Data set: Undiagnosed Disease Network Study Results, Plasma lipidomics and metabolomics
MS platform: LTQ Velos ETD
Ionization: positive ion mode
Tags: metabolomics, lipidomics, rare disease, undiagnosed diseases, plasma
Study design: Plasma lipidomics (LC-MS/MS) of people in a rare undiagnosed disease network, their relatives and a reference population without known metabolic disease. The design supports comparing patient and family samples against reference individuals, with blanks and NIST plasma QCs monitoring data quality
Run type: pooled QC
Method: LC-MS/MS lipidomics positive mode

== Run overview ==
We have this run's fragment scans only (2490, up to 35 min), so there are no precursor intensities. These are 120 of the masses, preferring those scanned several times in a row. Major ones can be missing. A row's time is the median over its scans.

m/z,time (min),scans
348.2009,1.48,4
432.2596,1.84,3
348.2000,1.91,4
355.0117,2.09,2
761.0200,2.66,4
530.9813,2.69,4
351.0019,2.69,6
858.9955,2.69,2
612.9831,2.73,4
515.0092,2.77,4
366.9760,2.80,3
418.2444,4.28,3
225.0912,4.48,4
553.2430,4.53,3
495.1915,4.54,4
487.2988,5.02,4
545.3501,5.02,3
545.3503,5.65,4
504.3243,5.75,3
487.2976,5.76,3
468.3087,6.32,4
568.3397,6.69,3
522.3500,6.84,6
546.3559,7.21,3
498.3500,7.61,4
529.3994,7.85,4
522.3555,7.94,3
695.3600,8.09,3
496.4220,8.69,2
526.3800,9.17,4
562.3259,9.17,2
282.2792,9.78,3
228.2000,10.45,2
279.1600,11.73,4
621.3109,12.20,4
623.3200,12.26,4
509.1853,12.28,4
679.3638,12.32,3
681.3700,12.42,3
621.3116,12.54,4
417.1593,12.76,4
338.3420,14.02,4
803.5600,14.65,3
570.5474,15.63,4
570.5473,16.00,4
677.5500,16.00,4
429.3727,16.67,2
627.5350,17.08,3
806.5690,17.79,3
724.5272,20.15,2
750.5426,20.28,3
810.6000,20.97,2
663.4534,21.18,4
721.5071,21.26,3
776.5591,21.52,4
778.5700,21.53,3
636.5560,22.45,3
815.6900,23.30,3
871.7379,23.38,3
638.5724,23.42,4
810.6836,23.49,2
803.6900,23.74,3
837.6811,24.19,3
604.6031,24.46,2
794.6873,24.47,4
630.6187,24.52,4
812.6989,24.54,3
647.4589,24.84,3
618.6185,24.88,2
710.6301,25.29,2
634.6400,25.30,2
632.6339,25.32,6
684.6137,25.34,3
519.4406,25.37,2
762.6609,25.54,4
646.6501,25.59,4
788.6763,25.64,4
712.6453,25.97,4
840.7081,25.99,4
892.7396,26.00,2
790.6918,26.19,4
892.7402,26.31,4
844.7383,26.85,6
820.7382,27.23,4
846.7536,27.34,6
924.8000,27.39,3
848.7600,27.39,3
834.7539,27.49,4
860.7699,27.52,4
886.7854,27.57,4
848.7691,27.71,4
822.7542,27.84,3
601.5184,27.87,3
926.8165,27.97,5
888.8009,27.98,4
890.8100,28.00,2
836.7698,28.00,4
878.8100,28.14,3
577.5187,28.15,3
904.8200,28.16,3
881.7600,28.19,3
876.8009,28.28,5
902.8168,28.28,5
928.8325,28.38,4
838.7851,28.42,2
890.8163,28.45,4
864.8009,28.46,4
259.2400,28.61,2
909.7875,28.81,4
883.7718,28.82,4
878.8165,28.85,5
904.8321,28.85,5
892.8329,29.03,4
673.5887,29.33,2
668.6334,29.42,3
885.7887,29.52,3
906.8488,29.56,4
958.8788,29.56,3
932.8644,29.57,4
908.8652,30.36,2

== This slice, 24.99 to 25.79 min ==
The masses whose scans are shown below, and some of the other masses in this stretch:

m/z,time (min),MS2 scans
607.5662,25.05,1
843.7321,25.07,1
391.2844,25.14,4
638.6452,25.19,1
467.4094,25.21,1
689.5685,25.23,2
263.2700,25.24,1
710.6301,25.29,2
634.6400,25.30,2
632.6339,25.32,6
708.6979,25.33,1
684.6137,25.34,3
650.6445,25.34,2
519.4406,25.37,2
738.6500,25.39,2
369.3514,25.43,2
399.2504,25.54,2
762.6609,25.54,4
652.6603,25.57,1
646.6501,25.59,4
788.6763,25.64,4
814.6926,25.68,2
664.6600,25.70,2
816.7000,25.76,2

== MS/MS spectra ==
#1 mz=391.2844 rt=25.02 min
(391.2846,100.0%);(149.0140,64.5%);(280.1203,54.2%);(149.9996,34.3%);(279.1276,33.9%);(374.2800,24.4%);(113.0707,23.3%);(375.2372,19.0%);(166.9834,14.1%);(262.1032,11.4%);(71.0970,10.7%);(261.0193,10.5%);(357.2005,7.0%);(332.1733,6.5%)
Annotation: The ion is C24H39O4+. A better scan would help confirm this. Much of the strong signal is not assigned to this ion.

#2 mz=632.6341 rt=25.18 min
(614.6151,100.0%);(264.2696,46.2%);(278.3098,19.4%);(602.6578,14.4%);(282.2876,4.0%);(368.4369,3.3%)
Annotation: Lipid: Cer 18:1;O2/24:0 (C42H83NO3, [M+H-H2O]+).

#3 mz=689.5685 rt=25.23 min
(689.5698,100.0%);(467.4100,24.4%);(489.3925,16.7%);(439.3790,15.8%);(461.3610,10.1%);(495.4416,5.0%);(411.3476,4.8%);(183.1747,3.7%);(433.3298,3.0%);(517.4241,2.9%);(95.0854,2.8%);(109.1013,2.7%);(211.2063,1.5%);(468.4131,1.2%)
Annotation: Best ion formula, uncertain: C41H78NaO6+.

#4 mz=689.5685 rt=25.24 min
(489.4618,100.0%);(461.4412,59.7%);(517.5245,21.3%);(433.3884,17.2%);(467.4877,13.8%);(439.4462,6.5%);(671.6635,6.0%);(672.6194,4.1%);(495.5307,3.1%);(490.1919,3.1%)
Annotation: The ion is C41H78NaO6+. A better scan would help confirm this.

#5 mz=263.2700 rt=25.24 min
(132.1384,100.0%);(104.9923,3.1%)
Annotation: Best ion formula, uncertain: C14H35N2O2+. Confidence 0.74.

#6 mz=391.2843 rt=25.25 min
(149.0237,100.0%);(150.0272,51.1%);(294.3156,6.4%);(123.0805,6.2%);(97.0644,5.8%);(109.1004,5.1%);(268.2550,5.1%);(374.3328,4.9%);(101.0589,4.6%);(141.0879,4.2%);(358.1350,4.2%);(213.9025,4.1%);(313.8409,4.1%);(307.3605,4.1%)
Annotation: Tentatively Dioctyl Phthalate, CCCCCCCCOC(=O)c1ccccc1C(=O)OCCCCCCCC or a related isomer (C24H38O4, [M+H]+). Confidence 0.58. Class: Benzene and substituted derivatives.

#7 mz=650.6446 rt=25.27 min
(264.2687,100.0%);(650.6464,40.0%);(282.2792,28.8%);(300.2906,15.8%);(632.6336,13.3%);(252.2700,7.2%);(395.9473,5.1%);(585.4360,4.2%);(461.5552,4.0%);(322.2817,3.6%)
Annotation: Elutes with scan 2, and the two masses fit one molecule, C42H83NO3, as [M+H-H2O]+ there and [M+H]+ here. Fragments are those of a ceramide. Mass fits Cer 18:1;O2/24:0, C42H83NO3, as [M+H]+. Double-bond positions are not determined.

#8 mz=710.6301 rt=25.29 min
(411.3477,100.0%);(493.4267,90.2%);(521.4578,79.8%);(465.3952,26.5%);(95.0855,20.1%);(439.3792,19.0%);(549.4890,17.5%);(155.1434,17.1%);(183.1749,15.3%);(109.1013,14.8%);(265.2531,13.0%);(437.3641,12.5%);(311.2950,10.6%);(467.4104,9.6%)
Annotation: [M+NH4]+ of TG 40:1, C43H80O6 (rule-based lipid annotation).

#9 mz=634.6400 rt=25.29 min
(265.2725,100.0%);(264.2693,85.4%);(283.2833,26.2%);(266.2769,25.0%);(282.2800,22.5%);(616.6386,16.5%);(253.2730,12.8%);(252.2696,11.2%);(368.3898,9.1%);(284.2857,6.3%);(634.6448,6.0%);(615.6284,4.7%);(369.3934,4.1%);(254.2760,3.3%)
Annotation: Best ion formula, uncertain: C42H82NO2+. The selected precursor is its M+2 isotope peak.

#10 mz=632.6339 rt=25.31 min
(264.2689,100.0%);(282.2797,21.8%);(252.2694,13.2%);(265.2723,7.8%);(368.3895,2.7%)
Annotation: The fragments point to ceramide: Cer 18:1;O2/24:0, C42H83NO3, [M+H-H2O]+. Double-bond positions are not determined.

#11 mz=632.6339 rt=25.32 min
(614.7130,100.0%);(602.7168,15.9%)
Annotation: Reads as inorganic or metal-containing ion. Confidence 0.80.

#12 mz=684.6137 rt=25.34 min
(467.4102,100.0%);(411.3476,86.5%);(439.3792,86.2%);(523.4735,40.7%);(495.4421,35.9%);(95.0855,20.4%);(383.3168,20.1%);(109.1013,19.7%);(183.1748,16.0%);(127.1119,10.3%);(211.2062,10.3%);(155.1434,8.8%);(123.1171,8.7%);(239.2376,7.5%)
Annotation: triacylglycerol; TG 38:0; C41H78O6; [M+NH4]+. Only the total of carbons and double bonds is known.

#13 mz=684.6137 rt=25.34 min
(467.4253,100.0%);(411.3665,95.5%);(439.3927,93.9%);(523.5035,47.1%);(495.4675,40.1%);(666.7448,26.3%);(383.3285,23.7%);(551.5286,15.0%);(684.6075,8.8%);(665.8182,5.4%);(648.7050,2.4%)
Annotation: Best ion formula, uncertain: C41H82NO6+. Much of the strong signal is not assigned to this ion.

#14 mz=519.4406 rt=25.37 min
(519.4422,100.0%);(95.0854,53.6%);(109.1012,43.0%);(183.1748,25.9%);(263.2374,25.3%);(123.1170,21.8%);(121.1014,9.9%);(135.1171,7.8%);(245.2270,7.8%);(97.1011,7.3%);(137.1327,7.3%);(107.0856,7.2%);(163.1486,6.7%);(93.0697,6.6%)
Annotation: The ion is C33H59O4+. Confidence 0.94. Class: Glycerolipids.

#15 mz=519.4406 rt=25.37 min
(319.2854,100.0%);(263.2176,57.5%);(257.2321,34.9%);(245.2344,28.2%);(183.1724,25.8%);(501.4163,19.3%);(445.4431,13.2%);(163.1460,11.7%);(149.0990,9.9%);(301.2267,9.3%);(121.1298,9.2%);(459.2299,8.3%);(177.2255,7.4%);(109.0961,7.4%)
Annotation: Best ion formula, uncertain: C33H59O4+.

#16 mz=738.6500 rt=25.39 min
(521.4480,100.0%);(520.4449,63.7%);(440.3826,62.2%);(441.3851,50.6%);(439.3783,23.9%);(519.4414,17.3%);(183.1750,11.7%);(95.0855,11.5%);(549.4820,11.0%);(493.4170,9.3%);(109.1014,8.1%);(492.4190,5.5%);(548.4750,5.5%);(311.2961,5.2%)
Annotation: Low-mass fragments fit 109.1014 C8H13+, 95.0855 C7H11+.

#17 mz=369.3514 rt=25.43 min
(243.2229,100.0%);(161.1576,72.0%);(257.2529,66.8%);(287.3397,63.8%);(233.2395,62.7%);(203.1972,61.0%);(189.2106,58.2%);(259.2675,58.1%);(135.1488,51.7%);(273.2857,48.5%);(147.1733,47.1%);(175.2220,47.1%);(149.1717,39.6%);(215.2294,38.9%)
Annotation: The ion is C27H45+. A better scan would help confirm this. Much of the strong signal is not assigned to this ion.

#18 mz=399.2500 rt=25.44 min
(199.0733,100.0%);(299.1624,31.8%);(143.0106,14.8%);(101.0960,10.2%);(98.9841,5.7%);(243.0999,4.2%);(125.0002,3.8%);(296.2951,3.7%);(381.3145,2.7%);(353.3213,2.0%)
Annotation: C18H39O7P, seen as [M+H]+. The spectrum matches Tri(butoxyethyl)phosphate, CCCCOCCOP(=O)(OCCOCCCC)OCCOCCCC (MSI level 2).

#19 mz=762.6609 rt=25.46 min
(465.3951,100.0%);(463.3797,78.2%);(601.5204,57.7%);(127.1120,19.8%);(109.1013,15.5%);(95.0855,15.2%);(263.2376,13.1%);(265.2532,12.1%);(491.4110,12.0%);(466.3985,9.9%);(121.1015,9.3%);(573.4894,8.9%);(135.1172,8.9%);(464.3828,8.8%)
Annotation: triacylglycerol; TG 44:3; C47H84O6; [M+NH4]+. Sum composition; the individual chains are not resolved.

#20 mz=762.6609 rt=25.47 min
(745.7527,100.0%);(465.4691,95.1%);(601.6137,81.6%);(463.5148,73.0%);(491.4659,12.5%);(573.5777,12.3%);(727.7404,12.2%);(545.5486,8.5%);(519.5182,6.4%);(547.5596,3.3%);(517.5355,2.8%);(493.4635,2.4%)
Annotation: The ion is C47H88NO6+. A better scan would help confirm this.

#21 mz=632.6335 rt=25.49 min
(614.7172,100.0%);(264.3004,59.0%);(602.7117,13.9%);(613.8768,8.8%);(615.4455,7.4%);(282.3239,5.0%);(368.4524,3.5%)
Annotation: Best ion formula, uncertain: C42H82NO2+. A better scan would help confirm this. Much of the strong signal is not assigned to this ion.

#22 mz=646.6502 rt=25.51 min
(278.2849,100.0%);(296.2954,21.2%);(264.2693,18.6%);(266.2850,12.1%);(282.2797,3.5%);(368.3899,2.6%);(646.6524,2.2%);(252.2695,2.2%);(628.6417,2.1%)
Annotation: The ion is C43H84NO2+. Confidence 0.99. Class: Sphingolipids.

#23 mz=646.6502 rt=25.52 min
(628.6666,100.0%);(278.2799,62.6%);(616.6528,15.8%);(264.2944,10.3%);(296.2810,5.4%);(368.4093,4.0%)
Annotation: The ion is C43H84NO2+. A better scan would help confirm this. Much of the strong signal is not assigned to this ion.

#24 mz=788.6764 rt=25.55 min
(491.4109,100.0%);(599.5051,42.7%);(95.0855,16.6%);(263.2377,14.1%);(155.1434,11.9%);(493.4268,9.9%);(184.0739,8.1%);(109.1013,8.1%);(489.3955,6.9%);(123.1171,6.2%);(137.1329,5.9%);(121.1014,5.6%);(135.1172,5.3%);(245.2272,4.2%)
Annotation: Level 3: TG 46:4 | C49H86O6 | [M+NH4]+.

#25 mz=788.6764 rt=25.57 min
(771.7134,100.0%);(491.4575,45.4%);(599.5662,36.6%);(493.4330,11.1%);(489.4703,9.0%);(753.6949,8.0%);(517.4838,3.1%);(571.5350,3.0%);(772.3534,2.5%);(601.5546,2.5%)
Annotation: Best ion formula, uncertain: C49H90NO6+. A better scan would help confirm this. Much of the strong signal is not assigned to this ion.

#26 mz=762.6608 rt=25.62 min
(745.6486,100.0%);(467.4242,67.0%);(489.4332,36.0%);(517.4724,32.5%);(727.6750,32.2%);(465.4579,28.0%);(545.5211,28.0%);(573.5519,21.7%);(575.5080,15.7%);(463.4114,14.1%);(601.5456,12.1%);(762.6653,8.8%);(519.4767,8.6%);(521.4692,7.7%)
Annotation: Best ion formula, uncertain: C47H88NO6+. Much of the strong signal is not assigned to this ion.

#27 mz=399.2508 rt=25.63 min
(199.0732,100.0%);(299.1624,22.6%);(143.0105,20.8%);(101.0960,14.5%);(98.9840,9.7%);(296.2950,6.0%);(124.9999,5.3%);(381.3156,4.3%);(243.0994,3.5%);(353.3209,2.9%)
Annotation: [M+H]+ of C18H39O7P. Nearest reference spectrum Tri(butoxyethyl)phosphate, CCCCOCCOP(=O)(OCCOCCCC)OCCOCCCC; the fit is partial, so an isomer is as likely.

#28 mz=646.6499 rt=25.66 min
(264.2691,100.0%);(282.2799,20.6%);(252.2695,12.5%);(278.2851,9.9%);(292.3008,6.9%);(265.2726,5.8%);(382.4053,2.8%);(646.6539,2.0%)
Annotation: The ion is C43H84NO2+. Confidence 0.99. Class: Sphingolipids.

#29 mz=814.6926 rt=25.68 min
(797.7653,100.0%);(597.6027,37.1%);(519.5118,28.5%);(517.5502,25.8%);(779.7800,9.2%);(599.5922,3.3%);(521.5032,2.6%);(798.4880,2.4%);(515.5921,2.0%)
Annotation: The ion is C51H92NO6+. A better scan would help confirm this. Much of the strong signal is not assigned to this ion.

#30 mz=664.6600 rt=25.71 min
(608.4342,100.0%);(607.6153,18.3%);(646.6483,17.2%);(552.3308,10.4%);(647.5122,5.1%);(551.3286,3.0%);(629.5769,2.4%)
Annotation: Neutral losses: H2O to 646.6483. Best ion formula, uncertain: C43H86NO3+. A better scan would help confirm this. Much of the strong signal is not assigned to this ion.

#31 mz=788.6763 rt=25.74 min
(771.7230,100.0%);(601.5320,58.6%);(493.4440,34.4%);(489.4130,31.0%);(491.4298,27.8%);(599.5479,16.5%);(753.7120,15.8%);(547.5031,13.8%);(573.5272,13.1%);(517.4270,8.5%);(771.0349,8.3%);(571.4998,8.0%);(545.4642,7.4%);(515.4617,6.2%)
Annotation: Best ion formula, uncertain: C49H90NO6+.

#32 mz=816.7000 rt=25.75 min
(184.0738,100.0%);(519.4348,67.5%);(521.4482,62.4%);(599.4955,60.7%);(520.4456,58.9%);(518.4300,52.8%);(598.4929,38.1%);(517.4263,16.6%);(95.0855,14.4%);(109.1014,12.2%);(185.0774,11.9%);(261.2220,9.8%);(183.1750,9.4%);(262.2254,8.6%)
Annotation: Low-mass fragments fit 109.1014 C8H13+, 95.0855 C7H11+.

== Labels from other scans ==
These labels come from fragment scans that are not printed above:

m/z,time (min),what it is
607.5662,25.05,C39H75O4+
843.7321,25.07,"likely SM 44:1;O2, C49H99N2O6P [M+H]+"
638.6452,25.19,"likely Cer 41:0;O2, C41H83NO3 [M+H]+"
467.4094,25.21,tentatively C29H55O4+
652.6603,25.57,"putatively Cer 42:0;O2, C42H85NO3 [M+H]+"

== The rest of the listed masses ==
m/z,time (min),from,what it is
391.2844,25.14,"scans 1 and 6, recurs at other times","tentatively Dioctyl Phthalate or an isomer, C24H38O4 [M+H]+, usually a lab contaminant (perhaps background, or a peak's tail)"
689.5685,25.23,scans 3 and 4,tentatively C41H78NaO6+
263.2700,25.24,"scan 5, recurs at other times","tentatively C14H35N2O2+ (perhaps background, or a peak's tail)"
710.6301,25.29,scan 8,"TG 40:1, C43H80O6 [M+NH4]+"
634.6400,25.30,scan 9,perhaps an isotope peak of C42H82NO2+
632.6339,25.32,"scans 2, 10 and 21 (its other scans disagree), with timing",probably [M+H-H2O]+ of the molecule that gives 650.6445 (Cer 18:1;O2/24:0)
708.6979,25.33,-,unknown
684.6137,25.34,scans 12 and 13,"TG 38:0, C41H78O6 [M+NH4]+"
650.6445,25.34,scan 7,"Cer 18:1;O2/24:0, C42H83NO3 [M+H]+"
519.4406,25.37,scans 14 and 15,C33H59O4+
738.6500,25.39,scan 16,unknown
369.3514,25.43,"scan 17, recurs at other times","probably C27H45+ (the spectrum may be mixed) (perhaps background, or a peak's tail)"
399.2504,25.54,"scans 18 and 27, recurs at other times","putatively Tri(butoxyethyl)phosphate, C18H39O7P [M+H]+, usually a lab contaminant (perhaps background, or a peak's tail)"
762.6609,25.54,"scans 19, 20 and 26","TG 44:3, C47H84O6 [M+NH4]+"
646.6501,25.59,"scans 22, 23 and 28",C43H84NO2+
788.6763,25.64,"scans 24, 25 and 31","TG 46:4, C49H86O6 [M+NH4]+"
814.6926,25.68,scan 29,probably C51H92NO6+ (the spectrum may be mixed)
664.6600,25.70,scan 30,tentatively C43H86NO3+ (the spectrum may be mixed)
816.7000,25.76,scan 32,unknown

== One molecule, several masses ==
- At 25.34 min, 2 masses probably come from one molecule, Cer 18:1;O2/24:0 (C42H83NO3): 650.6445 [M+H]+ and 632.6339 [M+H-H2O]+.